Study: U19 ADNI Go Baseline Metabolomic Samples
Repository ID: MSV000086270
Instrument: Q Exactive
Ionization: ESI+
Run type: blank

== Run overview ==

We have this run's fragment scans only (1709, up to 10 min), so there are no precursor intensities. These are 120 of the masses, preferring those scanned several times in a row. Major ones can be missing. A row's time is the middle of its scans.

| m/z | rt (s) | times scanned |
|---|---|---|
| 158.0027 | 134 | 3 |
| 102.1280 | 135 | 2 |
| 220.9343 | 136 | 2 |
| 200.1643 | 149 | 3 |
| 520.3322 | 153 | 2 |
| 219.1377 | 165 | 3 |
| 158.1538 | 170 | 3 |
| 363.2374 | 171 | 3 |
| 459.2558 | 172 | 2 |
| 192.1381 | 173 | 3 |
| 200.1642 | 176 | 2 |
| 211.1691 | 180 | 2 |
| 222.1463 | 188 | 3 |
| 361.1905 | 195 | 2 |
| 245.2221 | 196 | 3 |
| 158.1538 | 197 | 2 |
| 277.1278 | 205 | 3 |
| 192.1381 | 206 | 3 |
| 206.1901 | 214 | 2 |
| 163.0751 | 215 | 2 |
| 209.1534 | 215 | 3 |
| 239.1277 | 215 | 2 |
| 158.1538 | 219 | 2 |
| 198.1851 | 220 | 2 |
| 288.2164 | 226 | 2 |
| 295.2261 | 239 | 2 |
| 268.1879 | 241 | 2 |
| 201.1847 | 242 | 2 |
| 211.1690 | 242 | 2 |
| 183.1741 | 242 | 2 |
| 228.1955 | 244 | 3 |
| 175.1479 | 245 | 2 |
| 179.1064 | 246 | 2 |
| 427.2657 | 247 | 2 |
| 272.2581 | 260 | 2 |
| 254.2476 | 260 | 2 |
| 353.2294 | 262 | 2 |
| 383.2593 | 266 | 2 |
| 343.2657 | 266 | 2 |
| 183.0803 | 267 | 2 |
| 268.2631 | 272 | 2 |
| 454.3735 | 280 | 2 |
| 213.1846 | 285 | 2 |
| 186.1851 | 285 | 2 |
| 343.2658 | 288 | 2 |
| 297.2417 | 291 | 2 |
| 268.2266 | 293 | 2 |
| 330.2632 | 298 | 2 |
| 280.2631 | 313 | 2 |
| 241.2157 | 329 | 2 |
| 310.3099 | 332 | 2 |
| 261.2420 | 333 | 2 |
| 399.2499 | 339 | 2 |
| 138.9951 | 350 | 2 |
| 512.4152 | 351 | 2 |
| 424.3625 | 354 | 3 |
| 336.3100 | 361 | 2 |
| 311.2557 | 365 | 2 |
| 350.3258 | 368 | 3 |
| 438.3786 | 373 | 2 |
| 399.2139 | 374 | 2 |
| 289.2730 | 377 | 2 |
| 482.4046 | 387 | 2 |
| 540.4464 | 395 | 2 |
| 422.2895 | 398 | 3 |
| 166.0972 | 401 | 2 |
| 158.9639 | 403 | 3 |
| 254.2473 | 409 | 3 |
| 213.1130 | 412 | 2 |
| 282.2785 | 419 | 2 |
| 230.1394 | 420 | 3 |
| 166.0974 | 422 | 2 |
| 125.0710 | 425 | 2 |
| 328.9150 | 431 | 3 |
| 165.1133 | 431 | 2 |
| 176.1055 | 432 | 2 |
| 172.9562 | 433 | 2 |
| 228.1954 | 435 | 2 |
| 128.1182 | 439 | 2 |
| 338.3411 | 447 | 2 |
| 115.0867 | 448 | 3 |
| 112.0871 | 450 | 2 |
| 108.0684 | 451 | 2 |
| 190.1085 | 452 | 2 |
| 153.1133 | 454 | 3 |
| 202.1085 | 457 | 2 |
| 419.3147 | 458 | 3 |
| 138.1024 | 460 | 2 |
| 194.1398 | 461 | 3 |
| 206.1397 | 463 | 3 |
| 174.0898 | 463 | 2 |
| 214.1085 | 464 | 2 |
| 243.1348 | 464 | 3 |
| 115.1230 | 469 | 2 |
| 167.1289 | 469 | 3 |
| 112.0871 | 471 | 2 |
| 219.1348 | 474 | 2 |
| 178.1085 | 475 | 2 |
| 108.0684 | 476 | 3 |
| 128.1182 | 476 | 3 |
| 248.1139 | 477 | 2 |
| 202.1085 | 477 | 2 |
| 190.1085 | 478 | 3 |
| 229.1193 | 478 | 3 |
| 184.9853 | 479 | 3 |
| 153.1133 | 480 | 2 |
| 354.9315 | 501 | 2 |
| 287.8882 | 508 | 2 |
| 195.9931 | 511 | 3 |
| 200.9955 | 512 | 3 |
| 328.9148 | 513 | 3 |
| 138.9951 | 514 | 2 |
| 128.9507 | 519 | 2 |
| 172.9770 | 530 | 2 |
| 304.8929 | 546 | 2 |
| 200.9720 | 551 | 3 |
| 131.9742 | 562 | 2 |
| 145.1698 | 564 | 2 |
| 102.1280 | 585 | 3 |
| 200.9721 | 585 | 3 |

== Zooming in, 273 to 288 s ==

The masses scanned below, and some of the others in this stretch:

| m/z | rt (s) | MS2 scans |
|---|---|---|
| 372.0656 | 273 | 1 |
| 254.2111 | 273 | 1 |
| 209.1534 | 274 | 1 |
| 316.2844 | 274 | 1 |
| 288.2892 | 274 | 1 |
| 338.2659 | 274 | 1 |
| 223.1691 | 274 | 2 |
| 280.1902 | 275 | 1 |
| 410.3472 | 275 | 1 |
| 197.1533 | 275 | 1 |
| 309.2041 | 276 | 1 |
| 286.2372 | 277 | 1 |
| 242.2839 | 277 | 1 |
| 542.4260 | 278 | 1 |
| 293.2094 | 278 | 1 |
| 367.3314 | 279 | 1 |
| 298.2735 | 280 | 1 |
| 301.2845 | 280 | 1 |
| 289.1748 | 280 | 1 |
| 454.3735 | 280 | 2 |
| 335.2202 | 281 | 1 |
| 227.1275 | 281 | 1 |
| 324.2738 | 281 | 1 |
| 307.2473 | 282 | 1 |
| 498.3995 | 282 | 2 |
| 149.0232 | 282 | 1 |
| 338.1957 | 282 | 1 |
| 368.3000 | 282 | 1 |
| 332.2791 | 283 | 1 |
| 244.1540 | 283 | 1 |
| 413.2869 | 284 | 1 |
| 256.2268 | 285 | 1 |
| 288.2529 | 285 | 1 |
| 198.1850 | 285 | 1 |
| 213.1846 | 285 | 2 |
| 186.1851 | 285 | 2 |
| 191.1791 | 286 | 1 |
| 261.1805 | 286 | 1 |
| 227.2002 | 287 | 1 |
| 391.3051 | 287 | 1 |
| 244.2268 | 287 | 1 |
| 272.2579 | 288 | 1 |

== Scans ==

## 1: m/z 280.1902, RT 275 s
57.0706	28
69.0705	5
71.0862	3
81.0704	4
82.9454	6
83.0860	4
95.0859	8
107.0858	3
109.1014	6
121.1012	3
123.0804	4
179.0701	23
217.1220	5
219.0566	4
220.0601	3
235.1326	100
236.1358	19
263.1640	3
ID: Precursor loses C2H7N to 235.1326. C16H26NO3+; most likely C16H22O3 as [M+NH4]+. No structure assigned.

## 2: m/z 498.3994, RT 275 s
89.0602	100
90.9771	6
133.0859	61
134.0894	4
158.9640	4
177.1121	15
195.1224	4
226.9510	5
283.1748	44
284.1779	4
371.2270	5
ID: Assigned ions: 283.1748 C12H27O7+, 177.1121 C8H17O4+, 133.0859 C6H13O3+, 89.0602 C4H9O2+. Tentative composition C25H56NO8+.
Possible structures for C25H52O8 [M+NH4]+ (probability):
OCCCCCCCCCCCCCOCCOCCOCCOCCOCCOCCO (in silico) (0.09)
CCCCCCCCCCCC(O)COCCOCCOCCOCCOCCOCCO (in silico) (0.03)
none of these (0.88)

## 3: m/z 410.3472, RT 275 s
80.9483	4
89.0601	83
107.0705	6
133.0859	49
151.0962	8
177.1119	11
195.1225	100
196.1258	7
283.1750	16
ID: Assigned ions: 195.1225 C8H19O5+, 151.0962 C6H15O4+. C21H48NO6+; most likely C21H44O6 as [M+NH4]+. No structure assigned.

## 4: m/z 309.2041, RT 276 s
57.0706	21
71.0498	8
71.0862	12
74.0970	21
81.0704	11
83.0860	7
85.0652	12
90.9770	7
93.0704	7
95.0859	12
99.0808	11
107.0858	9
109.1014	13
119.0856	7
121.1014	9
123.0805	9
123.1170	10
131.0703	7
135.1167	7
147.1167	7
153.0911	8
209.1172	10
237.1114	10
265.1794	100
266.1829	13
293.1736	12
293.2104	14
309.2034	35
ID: Small ions: 109.1014 C8H13+, 95.0859 C7H11+, 85.0652 C5H9O+, 81.0704 C6H9+, 74.0970 C4H12N+. No formula scored well. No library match.

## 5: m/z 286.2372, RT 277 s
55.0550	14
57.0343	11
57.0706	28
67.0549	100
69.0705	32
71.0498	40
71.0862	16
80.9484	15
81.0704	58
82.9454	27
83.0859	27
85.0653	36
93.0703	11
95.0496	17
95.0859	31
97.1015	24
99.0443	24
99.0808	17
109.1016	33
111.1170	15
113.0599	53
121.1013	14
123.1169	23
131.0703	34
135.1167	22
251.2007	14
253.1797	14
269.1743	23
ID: Precursor loses H2O + NH3 to 251.2007. Fragment formulas: 81.0704 C6H9+, 67.0549 C5H7+. C16H32NO3+; most likely C16H28O3 as [M+NH4]+. No structure assigned.

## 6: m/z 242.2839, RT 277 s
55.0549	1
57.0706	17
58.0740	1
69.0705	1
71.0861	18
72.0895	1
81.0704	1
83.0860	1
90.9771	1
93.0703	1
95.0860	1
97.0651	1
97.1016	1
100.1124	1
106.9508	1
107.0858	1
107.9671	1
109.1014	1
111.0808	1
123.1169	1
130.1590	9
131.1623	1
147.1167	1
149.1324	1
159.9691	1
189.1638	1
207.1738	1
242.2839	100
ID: Ion formula C16H36N+; adduct and structure open.

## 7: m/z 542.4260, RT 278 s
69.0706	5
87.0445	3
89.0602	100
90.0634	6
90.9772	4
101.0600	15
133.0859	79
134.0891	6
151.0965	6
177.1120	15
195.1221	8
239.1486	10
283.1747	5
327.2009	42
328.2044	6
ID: Peaks explained: 327.2009 C14H31O8+, 133.0859 C6H13O3+, 89.0602 C4H9O2+. C27H60NO9+; most likely C27H56O9 as [M+NH4]+. No structure assigned.
Possible structures for C27H56O9 [M+NH4]+ (probability):
CCCCCCCCCCCOCCOCCOCCOCCOCCOCCOCCOCCO (0.13)
none of these (0.87)

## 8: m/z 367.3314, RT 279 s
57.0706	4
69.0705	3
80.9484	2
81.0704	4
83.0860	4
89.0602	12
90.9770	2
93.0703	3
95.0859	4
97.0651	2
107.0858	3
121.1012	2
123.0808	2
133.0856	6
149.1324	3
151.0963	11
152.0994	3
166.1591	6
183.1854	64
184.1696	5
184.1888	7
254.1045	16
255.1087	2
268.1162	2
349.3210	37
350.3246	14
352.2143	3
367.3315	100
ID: Assigned ions: 349.3210 C22H41N2O+, 183.1854 C11H23N2+. Tentative composition C22H43N2O2+.

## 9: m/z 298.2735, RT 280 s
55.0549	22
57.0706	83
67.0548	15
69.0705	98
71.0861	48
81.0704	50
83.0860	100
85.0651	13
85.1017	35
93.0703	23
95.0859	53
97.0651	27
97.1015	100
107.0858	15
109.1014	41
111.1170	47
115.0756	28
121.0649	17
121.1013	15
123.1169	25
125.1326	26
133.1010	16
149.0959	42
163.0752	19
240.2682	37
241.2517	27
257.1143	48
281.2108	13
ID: Fragments: 97.1015 C7H13+, 83.0860 C6H11+. Ion formula C18H36NO2+; adduct and structure open.

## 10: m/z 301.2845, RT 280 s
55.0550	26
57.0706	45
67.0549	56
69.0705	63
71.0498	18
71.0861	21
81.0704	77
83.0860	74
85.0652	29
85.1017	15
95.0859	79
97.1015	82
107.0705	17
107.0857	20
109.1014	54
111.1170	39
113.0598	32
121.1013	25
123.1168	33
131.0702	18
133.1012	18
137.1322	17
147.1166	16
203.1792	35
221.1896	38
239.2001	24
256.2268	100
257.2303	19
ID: Precursor loses C2H7N to 256.2268. Small ions: 111.1170 C8H15+, 97.1015 C7H13+, 95.0859 C7H11+, 83.0860 C6H11+, 81.0704 C6H9+. Tentative formulas, best first: C17H37N2O2+, score 0.31. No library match.

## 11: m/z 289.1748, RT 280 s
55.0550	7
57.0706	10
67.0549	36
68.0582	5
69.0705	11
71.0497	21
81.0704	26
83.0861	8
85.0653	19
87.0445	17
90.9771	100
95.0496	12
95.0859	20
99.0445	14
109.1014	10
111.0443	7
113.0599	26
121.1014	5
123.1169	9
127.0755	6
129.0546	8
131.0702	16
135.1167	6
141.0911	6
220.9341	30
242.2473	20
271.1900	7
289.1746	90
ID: Small ions: 113.0599 C6H9O2+, 95.0859 C7H11+, 85.0653 C5H9O+, 81.0704 C6H9+, 71.0497 C4H7O+. No formula scored well. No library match.

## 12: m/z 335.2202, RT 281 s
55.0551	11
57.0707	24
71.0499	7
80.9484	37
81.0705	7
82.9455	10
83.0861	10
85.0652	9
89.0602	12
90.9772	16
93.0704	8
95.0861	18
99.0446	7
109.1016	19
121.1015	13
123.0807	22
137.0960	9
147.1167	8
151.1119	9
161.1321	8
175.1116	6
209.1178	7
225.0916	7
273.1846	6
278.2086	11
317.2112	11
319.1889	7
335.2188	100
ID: Precursor loses H2O to 317.2112. Small ions: 123.0807 C8H11O+, 121.1015 C9H13+, 109.1016 C8H13+, 95.0861 C7H11+, 89.0602 C4H9O2+. Often a marker: 89.0602 (polyethylene glycol unit); isomers are possible. No formula scored well. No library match.

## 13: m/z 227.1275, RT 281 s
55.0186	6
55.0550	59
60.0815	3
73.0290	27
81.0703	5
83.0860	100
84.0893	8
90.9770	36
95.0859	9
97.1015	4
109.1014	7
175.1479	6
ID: Assigned product ions: 83.0860 C6H11+, 55.0550 C4H7+. Tentatively 1,6-Bis(acryloyloxy)hexane, C=CC(=O)OCCCCCCOC(=O)C=C or a related isomer (C12H18O4, [M+H]+).
Possible structures for C12H18O4 [M+H]+ (probability):
1,6-Bis(acryloyloxy)hexane, C=CC(=O)OCCCCCCOC(=O)C=C (0.20)
(3-methyl-5-prop-2-enoyloxypentyl) prop-2-enoate, C=CC(=O)OCCC(C)CCOC(=O)C=C (0.04)
none of these (0.76)

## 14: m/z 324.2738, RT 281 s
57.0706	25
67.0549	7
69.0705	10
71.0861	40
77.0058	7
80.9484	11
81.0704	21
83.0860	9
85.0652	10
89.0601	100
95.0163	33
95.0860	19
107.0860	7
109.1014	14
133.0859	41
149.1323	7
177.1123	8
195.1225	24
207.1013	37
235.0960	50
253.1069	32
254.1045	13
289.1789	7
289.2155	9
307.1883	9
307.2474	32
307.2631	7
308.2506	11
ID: Peaks explained: 133.0859 C6H13O3+, 89.0601 C4H9O2+. C16H38NO5+; most likely C16H34O5 as [M+NH4]+. No structure assigned.
Possible structures for C16H34O5 [M+NH4]+ (probability):
CCCCCCCCOCCOCCOCCOCCO (0.42)
2-[2-[2-[2-(3-methylheptoxy)ethoxy]ethoxy]ethoxy]ethanol, CCCCC(C)CCOCCOCCOCCOCCO (0.03)
none of these (0.55)

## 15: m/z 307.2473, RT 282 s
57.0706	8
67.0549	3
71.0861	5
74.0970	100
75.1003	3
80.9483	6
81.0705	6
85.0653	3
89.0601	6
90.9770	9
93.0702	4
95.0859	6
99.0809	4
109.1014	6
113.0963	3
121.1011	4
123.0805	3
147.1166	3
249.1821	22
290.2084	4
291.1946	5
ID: Elutes with scan 14, and the two masses fit one molecule, C16H34O5, as [M+NH4]+ there and [M+H]+ here. The ion is then C16H35O5+.

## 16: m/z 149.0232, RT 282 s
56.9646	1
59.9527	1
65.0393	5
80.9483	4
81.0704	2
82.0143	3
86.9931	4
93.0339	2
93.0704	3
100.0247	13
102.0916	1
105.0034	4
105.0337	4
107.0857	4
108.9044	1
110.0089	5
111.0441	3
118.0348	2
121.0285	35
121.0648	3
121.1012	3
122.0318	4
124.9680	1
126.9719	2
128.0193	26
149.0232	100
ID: Precursor loses CO to 121.0285, CO2 to 105.0337. Fragments: 121.0285 C7H5O2+, 105.0337 C7H5O+, 93.0339 C6H5O+, 65.0393 C5H5+. Ion formula C8H5O3+; adduct and structure open.

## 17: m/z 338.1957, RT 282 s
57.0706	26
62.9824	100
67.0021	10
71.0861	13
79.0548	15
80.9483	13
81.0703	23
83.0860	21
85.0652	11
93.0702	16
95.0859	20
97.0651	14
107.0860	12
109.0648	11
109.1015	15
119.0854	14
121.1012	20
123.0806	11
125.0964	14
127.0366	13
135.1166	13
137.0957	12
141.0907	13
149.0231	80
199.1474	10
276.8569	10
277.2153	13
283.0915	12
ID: Precursor loses C8H13NO5 to 135.1166. Assigned product ions: 149.0231 C8H5O3+, 57.0706 C4H9+. Tentative composition C18H28NO5+.

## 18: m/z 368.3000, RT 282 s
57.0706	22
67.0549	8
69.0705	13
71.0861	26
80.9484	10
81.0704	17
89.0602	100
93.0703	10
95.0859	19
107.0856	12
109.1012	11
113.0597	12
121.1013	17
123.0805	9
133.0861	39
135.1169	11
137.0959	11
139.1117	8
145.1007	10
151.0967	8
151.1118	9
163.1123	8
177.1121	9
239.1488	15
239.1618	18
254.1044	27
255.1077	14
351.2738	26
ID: Fragments: 351.2738 C18H39O6+, 133.0861 C6H13O3+, 89.0602 C4H9O2+, 71.0861 C5H11+. C18H42NO6+; most likely C18H38O6 as [M+NH4]+. No structure assigned.
Possible structures for C18H38O6 [M+NH4]+ (probability):
3,6,9,12,15-Pentaoxatricosan-1-ol, CCCCCCCCOCCOCCOCCOCCOCCO (0.41)
none of these (0.59)

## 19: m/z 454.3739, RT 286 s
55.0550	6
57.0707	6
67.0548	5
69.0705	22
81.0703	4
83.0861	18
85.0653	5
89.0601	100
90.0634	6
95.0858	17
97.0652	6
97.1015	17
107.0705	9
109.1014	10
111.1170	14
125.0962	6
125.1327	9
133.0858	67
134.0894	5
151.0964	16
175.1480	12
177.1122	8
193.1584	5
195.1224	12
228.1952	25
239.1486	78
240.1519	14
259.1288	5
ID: Assigned ions: 239.1486 C10H23O6+, 89.0601 C4H9O2+. Ion formula C23H52NO7+; adduct and structure open.

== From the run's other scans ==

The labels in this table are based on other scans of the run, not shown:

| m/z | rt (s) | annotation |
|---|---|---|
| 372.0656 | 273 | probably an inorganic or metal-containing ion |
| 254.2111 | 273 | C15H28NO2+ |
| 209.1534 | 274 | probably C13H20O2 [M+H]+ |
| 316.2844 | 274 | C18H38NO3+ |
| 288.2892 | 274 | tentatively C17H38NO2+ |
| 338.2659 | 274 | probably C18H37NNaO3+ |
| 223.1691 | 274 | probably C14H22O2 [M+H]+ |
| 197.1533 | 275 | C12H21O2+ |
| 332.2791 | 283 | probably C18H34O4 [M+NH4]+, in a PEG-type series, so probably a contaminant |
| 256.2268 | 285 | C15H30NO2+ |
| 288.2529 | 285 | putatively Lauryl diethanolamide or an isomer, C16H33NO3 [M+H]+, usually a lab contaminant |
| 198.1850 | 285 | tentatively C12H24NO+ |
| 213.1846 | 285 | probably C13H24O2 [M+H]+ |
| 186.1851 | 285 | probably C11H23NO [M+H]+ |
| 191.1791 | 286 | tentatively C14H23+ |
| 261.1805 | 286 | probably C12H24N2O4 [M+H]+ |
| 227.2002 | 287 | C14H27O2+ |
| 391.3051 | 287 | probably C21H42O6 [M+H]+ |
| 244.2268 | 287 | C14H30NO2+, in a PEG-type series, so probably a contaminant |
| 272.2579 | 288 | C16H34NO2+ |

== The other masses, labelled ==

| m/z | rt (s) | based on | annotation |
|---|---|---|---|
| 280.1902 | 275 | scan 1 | probably C16H22O3 [M+NH4]+ |
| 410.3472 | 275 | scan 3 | probably C21H44O6 [M+NH4]+ |
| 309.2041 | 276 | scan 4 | unlabelled |
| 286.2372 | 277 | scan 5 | probably C16H28O3 [M+NH4]+ |
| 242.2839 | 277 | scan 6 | C16H36N+ |
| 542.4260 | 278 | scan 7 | probably C27H56O9 [M+NH4]+ |
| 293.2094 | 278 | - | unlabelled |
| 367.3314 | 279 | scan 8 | tentatively C22H43N2O2+ |
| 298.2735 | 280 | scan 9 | C18H36NO2+ |
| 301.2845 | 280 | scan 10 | unlabelled |
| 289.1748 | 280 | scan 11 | unlabelled |
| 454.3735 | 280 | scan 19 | C23H52NO7+ |
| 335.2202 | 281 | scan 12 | unlabelled |
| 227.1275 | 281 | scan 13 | tentatively 1,6-Bis(acryloyloxy)hexane or an isomer, C12H18O4 [M+H]+, usually a lab contaminant |
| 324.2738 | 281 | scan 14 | probably C16H34O5 [M+NH4]+ |
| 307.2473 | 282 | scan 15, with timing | probably [M+H]+ of the molecule that gives 324.2738 (C16H34O5) |
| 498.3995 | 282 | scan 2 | tentatively C25H56NO8+ |
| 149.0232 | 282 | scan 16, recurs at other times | probably C8H5O3+ (perhaps background, or a peak's tail) |
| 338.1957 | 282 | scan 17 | tentatively C18H28NO5+ |
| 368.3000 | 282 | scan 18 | probably C18H38O6 [M+NH4]+ |
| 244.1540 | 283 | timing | probably [M+NH4]+ of the molecule that gives 227.1275 (tentatively 1,6-Bis(acryloyloxy)hexane or an isomer), usually a lab contaminant |
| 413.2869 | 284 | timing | probably [M+Na]+ of the molecule that gives 391.3051 (C21H42O6) |

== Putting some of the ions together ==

- At 281 s, 2 masses probably come from one molecule, tentatively 1,6-Bis(acryloyloxy)hexane or an isomer (C12H18O4), usually a lab contaminant: 227.1275 [M+H]+ and 244.1540 [M+NH4]+.
- At 281 s, 2 masses probably come from one molecule, C16H34O5: 324.2738 [M+NH4]+ and 307.2473 [M+H]+.
- At 287 s, 2 masses probably come from one molecule, C21H42O6: 391.3051 [M+H]+ and 413.2869 [M+Na]+.